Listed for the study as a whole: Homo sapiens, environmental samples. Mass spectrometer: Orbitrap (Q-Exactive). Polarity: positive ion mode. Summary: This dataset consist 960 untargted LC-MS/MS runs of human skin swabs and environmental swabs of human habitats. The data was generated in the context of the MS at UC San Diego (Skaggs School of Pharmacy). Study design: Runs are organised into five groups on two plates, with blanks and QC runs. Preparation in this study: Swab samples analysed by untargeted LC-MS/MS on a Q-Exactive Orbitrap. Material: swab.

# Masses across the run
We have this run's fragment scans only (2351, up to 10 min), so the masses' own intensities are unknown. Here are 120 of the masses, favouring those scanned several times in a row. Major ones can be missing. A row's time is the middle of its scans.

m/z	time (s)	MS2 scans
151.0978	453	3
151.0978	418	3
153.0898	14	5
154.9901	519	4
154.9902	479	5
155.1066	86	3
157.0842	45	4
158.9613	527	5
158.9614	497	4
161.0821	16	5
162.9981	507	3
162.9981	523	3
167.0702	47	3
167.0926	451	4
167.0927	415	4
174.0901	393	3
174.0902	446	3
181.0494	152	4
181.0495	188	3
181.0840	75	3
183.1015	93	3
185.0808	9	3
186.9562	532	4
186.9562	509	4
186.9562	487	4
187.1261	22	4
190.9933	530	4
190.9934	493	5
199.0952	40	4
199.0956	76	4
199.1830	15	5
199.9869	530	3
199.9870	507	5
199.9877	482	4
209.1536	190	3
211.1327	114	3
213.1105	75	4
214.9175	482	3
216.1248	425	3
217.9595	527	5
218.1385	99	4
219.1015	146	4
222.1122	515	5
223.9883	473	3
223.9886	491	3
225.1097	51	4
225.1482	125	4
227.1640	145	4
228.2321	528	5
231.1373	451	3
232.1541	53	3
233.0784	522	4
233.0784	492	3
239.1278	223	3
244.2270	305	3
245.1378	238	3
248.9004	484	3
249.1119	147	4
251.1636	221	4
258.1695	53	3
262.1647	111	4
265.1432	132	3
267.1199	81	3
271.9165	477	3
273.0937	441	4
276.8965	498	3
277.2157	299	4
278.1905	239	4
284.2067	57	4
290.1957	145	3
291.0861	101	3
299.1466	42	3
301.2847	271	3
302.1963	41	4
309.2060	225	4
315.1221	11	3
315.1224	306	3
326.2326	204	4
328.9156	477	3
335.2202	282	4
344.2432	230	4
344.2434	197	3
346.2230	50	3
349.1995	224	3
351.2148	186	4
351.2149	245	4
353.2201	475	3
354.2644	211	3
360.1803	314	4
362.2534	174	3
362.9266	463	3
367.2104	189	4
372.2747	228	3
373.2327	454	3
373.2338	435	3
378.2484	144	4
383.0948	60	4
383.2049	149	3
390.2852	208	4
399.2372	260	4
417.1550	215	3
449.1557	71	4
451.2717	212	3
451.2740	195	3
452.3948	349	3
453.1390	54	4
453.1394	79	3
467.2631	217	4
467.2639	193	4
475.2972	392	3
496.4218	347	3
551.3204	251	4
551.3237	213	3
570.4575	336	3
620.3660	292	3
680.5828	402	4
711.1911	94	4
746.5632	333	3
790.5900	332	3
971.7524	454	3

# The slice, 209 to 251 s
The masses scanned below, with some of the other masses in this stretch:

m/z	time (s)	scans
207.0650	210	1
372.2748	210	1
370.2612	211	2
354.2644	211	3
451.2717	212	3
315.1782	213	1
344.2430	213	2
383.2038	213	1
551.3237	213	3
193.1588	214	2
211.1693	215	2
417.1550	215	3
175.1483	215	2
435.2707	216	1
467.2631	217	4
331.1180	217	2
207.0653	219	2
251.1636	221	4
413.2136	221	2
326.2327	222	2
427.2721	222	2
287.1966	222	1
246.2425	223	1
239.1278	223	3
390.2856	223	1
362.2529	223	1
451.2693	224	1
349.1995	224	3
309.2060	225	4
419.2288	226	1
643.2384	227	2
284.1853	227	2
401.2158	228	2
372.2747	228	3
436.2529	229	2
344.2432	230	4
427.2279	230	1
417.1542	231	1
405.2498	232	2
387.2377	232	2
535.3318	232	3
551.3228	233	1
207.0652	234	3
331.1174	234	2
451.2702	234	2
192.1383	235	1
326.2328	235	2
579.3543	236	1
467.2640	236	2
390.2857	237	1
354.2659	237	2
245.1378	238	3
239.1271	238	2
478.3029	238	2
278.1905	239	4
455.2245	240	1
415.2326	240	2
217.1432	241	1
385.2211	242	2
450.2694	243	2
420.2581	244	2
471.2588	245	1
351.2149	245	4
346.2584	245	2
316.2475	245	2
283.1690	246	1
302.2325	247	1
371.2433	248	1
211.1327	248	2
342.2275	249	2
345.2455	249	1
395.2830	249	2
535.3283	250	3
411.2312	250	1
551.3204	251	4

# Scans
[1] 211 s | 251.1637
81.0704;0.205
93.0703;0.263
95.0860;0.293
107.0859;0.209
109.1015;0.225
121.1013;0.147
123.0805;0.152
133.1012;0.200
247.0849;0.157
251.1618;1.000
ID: Level 3: related to the [M+H-H2O]+ ion of 2-Methyl-6-methylidene-9-propan-2-yl-11-oxatricyclo[6.2.1.01,5]undecan-8-ol, C=C1CC2(O)OC3(CC2C(C)C)C(C)CCC13, with +O2 (+31.9898 Da). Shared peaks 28, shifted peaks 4. That gives C15H23O3+. Treat the relationship as a lead only.
Peak assignments:
- 81.0704: C6H9+
- 93.0703: C7H9+
- 95.0860: C7H11+
- 107.0859: C8H11+
- 109.1015: C8H13+
- 133.1012: C10H13+
- 251.1618: C15H23O3+ (precursor)

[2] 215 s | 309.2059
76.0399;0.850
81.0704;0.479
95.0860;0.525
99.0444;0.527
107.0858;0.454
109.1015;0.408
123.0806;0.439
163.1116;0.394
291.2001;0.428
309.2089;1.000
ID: Fragments with one fitting formula: 163.1116 C11H15O+, 109.1015 C8H13+, 107.0858 C8H11+, 99.0444 C5H7O2+, 95.0860 C7H11+, 81.0704 C6H9+, 76.0399 C2H6NO2+.

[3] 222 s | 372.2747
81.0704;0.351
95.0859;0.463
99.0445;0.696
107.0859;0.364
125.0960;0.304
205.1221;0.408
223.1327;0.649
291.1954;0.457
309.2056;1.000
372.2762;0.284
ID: Likely formula C20H34O5 ([M+NH4]+, ion C20H38NO5+). A better scan would help confirm this. Confidence 0.75.
Peak assignments:
- 81.0704: C6H9+
- 95.0859: C7H11+
- 99.0445: C5H7O2+
- 107.0859: C8H11+
- 291.1954: C18H27O3+
- 309.2056: C18H29O4+
- 372.2762: C20H38NO5+ (precursor)

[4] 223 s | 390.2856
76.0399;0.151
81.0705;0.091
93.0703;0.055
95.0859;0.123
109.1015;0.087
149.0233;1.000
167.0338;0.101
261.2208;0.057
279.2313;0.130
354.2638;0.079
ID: Likely formula C20H39NO6 ([M+H]+, ion C20H40NO6+). A better scan would help confirm this. Confidence 0.84.
Chance of each structure for C20H39NO6 [M+H]+:
- O=C(O)CNC(=O)CCCCCCCC(O)C(O)CCCCCCCCO (in silico) (0.10)
- something else (0.90)
Peak assignments:
- 76.0399: C2H6NO2+
- 81.0705: C6H9+
- 93.0703: C7H9+
- 95.0859: C7H11+
- 109.1015: C8H13+
- 149.0233: C8H5O3+
- 167.0338: C8H7O4+
- 261.2208: C18H29O+
- 279.2313: C18H31O2+
- 354.2638: C20H36NO4+ (loss of 2 H2O)

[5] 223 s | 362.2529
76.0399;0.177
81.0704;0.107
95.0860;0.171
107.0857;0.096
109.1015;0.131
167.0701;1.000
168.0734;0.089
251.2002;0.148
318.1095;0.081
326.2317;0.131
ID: Likely formula C18H35NO6 ([M+H]+, ion C18H36NO6+). Confidence 0.76.
Chance of each structure for C18H35NO6 [M+H]+:
- O=C(O)CNC(=O)CCCCCCCC(O)C(O)CCCCCCO (in silico) (0.19)
- something else (0.81)
Peak assignments:
- 76.0399: C2H6NO2+
- 81.0704: C6H9+
- 95.0860: C7H11+
- 107.0857: C8H11+
- 109.1015: C8H13+
- 167.0701: C9H11O3+
- 251.2002: C16H27O2+
- 326.2317: C18H32NO4+ (loss of 2 H2O)

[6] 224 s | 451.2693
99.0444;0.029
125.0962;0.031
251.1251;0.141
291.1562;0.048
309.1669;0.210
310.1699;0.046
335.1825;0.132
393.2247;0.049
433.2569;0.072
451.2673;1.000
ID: Fragments with one fitting formula: 99.0444 C5H7O2+.

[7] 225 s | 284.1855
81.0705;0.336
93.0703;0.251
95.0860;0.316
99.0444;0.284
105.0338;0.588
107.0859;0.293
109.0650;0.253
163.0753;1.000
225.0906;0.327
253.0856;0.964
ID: Likely formula C15H22O4 ([M+NH4]+, ion C15H26NO4+).

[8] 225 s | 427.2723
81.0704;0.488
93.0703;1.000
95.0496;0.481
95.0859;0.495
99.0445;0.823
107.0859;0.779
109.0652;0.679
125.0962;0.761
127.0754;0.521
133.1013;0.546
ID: Ranked ion formulas (unconfirmed): C23H40ClN2O3+, score 0.08. Fragments with one fitting formula: 133.1013 C10H13+, 127.0754 C7H11O2+, 109.0652 C7H9O+, 107.0859 C8H11+, 99.0445 C5H7O2+, 95.0859 C7H11+, 95.0496 C6H7O+, 93.0703 C7H9+, 81.0704 C6H9+.

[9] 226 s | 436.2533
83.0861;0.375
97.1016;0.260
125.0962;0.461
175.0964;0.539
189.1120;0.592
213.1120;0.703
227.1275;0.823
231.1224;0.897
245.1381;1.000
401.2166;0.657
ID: Best ion formula, uncertain: C20H38NO9+.
Peak assignments:
- 83.0861: C6H11+
- 97.1016: C7H13+
- 175.0964: C8H15O4+
- 189.1120: C9H17O4+
- 213.1120: C11H17O4+
- 227.1275: C12H19O4+
- 231.1224: C11H19O5+
- 245.1381: C12H21O5+
- 401.2166: C20H33O8+ (loss of H2O + NH3)

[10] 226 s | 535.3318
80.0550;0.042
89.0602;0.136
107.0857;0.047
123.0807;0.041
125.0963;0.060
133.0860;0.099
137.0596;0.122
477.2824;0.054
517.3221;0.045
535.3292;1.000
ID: Mass differences fit H2O to 517.3221. Fragments with one fitting formula: 133.0860 C6H13O3+, 107.0857 C8H11+, 89.0602 C4H9O2+. Often a marker: 133.0860 (polyethylene glycol unit), 89.0602 (polyethylene glycol unit); isomers are possible.

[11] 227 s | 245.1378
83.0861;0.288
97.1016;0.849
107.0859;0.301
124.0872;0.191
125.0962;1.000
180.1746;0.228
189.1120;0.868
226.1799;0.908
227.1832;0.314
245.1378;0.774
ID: Best ion formula, uncertain: C12H21O5+. Confidence 0.67.
Peak assignments:
- 83.0861: C6H11+
- 97.1016: C7H13+
- 107.0859: C8H11+
- 189.1120: C9H17O4+ (loss of C3H4O)
- 245.1378: C12H21O5+ (precursor)

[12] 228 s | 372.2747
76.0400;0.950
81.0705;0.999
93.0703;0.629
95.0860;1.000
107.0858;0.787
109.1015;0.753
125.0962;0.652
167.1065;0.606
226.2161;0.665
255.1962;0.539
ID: Best ion formula, uncertain: C20H38NO5+. Confidence 0.78.
Peak assignments:
- 76.0400: C2H6NO2+
- 81.0705: C6H9+
- 93.0703: C7H9+
- 95.0860: C7H11+
- 107.0858: C8H11+
- 109.1015: C8H13+
- 167.1065: C10H15O2+
- 226.2161: C14H28NO+
- 255.1962: C15H27O3+

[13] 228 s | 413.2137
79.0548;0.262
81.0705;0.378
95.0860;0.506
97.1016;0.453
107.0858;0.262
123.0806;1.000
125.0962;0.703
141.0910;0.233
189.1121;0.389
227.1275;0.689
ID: Ranked ion formulas (unconfirmed): C19H34NaO8+, score 0.18. Fragments with one fitting formula: 141.0910 C8H13O2+, 107.0858 C8H11+, 97.1016 C7H13+, 95.0860 C7H11+, 81.0705 C6H9+, 79.0548 C6H7+.

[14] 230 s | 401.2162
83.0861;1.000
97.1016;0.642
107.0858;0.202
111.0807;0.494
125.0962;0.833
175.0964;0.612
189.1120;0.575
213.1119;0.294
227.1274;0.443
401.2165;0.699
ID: Best ion formula, uncertain: C20H33O8+. Possibly formed in the source. Confidence 0.87.
Peak assignments:
- 83.0861: C6H11+
- 97.1016: C7H13+
- 107.0858: C8H11+
- 111.0807: C7H11O+
- 175.0964: C8H15O4+
- 189.1120: C9H17O4+
- 213.1119: C11H17O4+
- 227.1274: C12H19O4+
- 401.2165: C20H33O8+ (precursor)

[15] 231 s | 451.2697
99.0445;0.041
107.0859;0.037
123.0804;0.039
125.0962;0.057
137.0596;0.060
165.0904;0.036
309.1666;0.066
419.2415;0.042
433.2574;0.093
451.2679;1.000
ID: Fragments with one fitting formula: 107.0859 C8H11+, 99.0445 C5H7O2+.

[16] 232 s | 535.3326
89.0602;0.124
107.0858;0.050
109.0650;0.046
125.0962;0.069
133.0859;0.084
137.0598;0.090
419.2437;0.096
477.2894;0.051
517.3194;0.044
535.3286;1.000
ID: Fragments with one fitting formula: 133.0859 C6H13O3+, 109.0650 C7H9O+, 107.0858 C8H11+, 89.0602 C4H9O2+. Often a marker: 133.0859 (polyethylene glycol unit), 89.0602 (polyethylene glycol unit); isomers are possible.

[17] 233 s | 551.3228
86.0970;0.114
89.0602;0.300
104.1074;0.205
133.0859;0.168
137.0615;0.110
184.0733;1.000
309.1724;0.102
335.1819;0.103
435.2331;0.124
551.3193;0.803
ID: Fragments with one fitting formula: 133.0859 C6H13O3+, 104.1074 C5H14NO+, 89.0602 C4H9O2+, 86.0970 C5H12N+. Often a marker: 133.0859 (polyethylene glycol unit), 104.1074 (choline), 89.0602 (polyethylene glycol unit); isomers are possible.

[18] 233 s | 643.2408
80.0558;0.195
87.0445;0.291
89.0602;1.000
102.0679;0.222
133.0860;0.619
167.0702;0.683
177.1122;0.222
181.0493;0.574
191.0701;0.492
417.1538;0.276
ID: Likely formula C33H38O13 ([M+H]+, ion C33H39O13+). A better scan would help confirm this. Confidence 0.72.
Peak assignments:
- 87.0445: C4H7O2+
- 89.0602: C4H9O2+
- 133.0860: C6H13O3+
- 167.0702: C9H11O3+
- 177.1122: C8H17O4+
- 181.0493: C9H9O4+
- 191.0701: C11H11O3+
- 417.1538: C22H25O8+

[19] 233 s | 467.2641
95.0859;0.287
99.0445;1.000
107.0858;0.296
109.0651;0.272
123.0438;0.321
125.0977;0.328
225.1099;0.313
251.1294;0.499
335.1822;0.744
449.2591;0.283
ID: Fragments with one fitting formula: 123.0438 C7H7O2+, 109.0651 C7H9O+, 107.0858 C8H11+, 99.0445 C5H7O2+, 95.0859 C7H11+.

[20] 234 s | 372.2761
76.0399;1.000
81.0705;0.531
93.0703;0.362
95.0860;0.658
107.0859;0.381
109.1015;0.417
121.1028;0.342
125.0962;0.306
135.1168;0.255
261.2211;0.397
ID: Best ion formula, uncertain: C20H38NO5+. Confidence 0.78.
Peak assignments:
- 76.0399: C2H6NO2+
- 81.0705: C6H9+
- 93.0703: C7H9+
- 95.0860: C7H11+
- 107.0859: C8H11+
- 109.1015: C8H13+
- 135.1168: C10H15+
- 261.2211: C18H29O+

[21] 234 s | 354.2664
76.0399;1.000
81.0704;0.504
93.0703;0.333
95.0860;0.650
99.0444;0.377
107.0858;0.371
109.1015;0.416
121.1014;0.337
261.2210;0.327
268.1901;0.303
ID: Fragments with one fitting formula: 109.1015 C8H13+, 107.0858 C8H11+, 99.0444 C5H7O2+, 95.0860 C7H11+, 93.0703 C7H9+, 81.0704 C6H9+, 76.0399 C2H6NO2+.

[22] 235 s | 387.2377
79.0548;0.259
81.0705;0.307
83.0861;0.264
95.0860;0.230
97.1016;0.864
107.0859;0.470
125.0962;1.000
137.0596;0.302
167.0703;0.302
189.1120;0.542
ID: Likely formula C20H34O7 ([M+H]+, ion C20H35O7+). Confidence 0.89.
Chance of each structure for C20H34O7 [M+H]+:
- CCOC(=O)CCCCCCCC(=O)OC(=O)CCCCCCCC(=O)O (in silico) (0.14)
- something else (0.86)
Peak assignments:
- 79.0548: C6H7+
- 81.0705: C6H9+
- 83.0861: C6H11+
- 95.0860: C7H11+
- 97.1016: C7H13+
- 107.0859: C8H11+
- 137.0596: C8H9O2+
- 167.0703: C9H11O3+
- 189.1120: C9H17O4+

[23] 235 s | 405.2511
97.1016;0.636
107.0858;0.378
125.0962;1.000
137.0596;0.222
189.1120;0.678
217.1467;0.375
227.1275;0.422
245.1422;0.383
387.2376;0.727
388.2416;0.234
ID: Fragments with one fitting formula: 107.0858 C8H11+, 97.1016 C7H13+.

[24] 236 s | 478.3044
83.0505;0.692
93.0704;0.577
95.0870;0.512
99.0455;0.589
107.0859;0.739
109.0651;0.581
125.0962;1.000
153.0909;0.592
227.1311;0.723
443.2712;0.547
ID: Fragments with one fitting formula: 109.0651 C7H9O+, 107.0859 C8H11+, 93.0704 C7H9+.

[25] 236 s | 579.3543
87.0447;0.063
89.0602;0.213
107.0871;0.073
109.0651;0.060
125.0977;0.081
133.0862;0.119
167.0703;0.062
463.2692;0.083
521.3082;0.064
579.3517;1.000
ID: Best ion formula, uncertain: C32H51O9+. A better scan would help confirm this.

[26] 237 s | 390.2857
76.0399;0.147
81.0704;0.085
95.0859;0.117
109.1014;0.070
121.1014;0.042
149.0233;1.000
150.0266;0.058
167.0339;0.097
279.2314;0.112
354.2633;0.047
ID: Best ion formula, uncertain: C20H40NO6+. This ion alone may not settle the call. Confidence 0.52.
Peak assignments:
- 76.0399: C2H6NO2+
- 81.0704: C6H9+
- 95.0859: C7H11+
- 109.1014: C8H13+
- 149.0233: C8H5O3+
- 167.0339: C8H7O4+
- 279.2314: C18H31O2+
- 354.2633: C20H36NO4+ (loss of 2 H2O)

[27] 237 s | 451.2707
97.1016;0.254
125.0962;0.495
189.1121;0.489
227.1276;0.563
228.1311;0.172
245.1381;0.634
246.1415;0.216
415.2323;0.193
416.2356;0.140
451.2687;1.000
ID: Fragments with one fitting formula: 97.1016 C7H13+.

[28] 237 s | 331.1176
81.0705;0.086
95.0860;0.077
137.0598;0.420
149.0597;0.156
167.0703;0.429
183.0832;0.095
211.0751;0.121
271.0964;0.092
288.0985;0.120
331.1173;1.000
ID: Likely formula C18H18O6 ([M+H]+, ion C18H19O6+). Confidence 0.81.
Peak assignments:
- 81.0705: C6H9+
- 95.0860: C7H11+
- 137.0598: C8H9O2+
- 149.0597: C9H9O2+
- 167.0703: C9H11O3+
- 211.0751: C14H11O2+
- 271.0964: C16H15O4+ (loss of C2H4O2)
- 288.0985: C16H16O5+•
- 331.1173: C18H19O6+ (precursor)

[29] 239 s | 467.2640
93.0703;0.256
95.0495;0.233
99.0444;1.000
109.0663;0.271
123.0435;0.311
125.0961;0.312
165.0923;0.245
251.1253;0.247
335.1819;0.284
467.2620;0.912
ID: Fragments with one fitting formula: 99.0444 C5H7O2+, 95.0495 C6H7O+, 93.0703 C7H9+.

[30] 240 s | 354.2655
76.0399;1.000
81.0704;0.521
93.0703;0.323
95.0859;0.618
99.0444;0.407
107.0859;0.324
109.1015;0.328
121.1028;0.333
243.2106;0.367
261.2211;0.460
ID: Fragments with one fitting formula: 109.1015 C8H13+, 107.0859 C8H11+, 99.0444 C5H7O2+, 95.0859 C7H11+, 93.0703 C7H9+, 81.0704 C6H9+, 76.0399 C2H6NO2+.

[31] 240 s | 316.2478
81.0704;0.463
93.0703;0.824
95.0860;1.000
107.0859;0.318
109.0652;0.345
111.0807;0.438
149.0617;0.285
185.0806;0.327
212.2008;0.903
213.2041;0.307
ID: Best ion formula, uncertain: C17H34NO4+. Confidence 0.79.
Peak assignments:
- 81.0704: C6H9+
- 93.0703: C7H9+
- 95.0860: C7H11+
- 107.0859: C8H11+
- 109.0652: C7H9O+
- 111.0807: C7H11O+
- 212.2008: C13H26NO+

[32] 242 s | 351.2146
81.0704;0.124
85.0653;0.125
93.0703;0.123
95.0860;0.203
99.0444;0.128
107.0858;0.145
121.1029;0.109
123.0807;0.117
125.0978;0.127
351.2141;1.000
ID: Composition C18H32NaO5+; not identified further. This ion alone may not settle the call. Confidence 0.97.
Peak assignments:
- 81.0704: C6H9+
- 85.0653: C5H9O+
- 93.0703: C7H9+
- 95.0860: C7H11+
- 99.0444: C5H7O2+
- 107.0858: C8H11+
- 351.2141: C18H32NaO5+ (precursor)

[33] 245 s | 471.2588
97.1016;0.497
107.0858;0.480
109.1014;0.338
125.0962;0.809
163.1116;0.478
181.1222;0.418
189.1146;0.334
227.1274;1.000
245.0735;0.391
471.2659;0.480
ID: Best ion formula, uncertain: C24H39O9+. Confidence 0.88.
Peak assignments:
- 97.1016: C7H13+
- 107.0858: C8H11+
- 109.1014: C8H13+
- 163.1116: C11H15O+
- 181.1222: C11H17O2+
- 227.1274: C12H19O4+

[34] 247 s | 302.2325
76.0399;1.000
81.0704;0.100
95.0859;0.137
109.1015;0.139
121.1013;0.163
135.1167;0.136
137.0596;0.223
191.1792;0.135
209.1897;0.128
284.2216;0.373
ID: Likely formula C16H31NO4 ([M+H]+, ion C16H32NO4+). Confidence 0.99. Class: Carboxylic acids and derivatives.
Peak assignments:
- 76.0399: C2H6NO2+
- 81.0704: C6H9+
- 95.0859: C7H11+
- 109.1015: C8H13+
- 135.1167: C10H15+
- 137.0596: C8H9O2+
- 191.1792: C14H23+
- 209.1897: C14H25O+ (loss of C2H7NO3)
- 284.2216: C16H30NO3+ (loss of H2O)

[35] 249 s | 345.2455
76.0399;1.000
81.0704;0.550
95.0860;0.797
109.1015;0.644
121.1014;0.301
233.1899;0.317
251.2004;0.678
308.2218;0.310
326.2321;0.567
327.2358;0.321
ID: Mass differences fit H2O to 327.2358. Fragments with one fitting formula: 109.1015 C8H13+, 95.0860 C7H11+, 81.0704 C6H9+, 76.0399 C2H6NO2+.

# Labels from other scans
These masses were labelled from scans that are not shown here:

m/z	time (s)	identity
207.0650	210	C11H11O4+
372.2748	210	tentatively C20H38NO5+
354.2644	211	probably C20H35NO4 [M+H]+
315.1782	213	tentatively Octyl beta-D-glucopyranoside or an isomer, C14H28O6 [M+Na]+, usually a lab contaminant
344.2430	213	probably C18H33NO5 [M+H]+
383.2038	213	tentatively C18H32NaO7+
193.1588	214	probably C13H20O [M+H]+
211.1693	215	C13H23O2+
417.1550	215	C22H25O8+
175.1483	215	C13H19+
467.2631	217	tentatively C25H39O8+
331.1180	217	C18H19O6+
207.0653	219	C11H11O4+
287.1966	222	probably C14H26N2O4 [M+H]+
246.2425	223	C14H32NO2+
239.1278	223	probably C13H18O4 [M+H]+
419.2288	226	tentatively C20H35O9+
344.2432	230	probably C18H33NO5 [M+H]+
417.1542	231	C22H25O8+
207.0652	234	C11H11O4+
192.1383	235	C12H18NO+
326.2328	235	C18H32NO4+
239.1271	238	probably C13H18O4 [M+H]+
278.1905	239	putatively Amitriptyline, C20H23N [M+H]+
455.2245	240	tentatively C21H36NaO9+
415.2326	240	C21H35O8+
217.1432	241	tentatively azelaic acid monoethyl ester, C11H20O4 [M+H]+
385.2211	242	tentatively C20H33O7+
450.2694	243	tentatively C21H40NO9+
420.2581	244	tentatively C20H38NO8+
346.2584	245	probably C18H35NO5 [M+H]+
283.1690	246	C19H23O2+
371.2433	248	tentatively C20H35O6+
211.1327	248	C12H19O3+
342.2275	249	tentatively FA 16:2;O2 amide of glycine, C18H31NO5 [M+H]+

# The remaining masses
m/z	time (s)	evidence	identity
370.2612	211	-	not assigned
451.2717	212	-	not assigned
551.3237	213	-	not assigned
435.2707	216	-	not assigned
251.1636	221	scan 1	C15H23O3+
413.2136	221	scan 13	not assigned
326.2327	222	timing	probably [M+H-2H2O]+ of the molecule that gives 362.2529 (C18H35NO6)
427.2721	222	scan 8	not assigned
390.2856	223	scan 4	probably C20H39NO6 [M+H]+
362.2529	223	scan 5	probably C18H35NO6 [M+H]+
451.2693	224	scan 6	not assigned
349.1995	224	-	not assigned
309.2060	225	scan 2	not assigned
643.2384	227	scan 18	probably C33H38O13 [M+H]+
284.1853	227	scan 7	probably C15H22O4 [M+NH4]+
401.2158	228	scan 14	tentatively C20H33O8+
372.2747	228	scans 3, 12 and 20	probably C20H34O5 [M+NH4]+
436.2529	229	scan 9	tentatively C20H38NO9+
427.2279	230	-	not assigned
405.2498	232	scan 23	not assigned
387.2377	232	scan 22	probably C20H34O7 [M+H]+
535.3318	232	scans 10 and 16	not assigned
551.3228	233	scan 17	not assigned
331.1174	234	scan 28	probably C18H18O6 [M+H]+
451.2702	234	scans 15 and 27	not assigned
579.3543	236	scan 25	tentatively C32H51O9+
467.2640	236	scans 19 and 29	not assigned
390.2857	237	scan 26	tentatively C20H40NO6+
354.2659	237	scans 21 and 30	not assigned
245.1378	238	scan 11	tentatively C12H21O5+
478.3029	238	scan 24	not assigned
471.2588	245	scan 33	tentatively C24H39O9+
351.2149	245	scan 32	probably C18H32NaO5+
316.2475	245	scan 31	tentatively C17H34NO4+
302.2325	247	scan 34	probably C16H31NO4 [M+H]+
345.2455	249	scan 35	not assigned
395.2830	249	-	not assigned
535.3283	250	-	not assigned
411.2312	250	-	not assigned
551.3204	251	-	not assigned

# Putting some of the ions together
- At 223 s, 2 masses probably come from one molecule, C18H35NO6: 362.2529 [M+H]+ and 326.2327 [M+H-2H2O]+.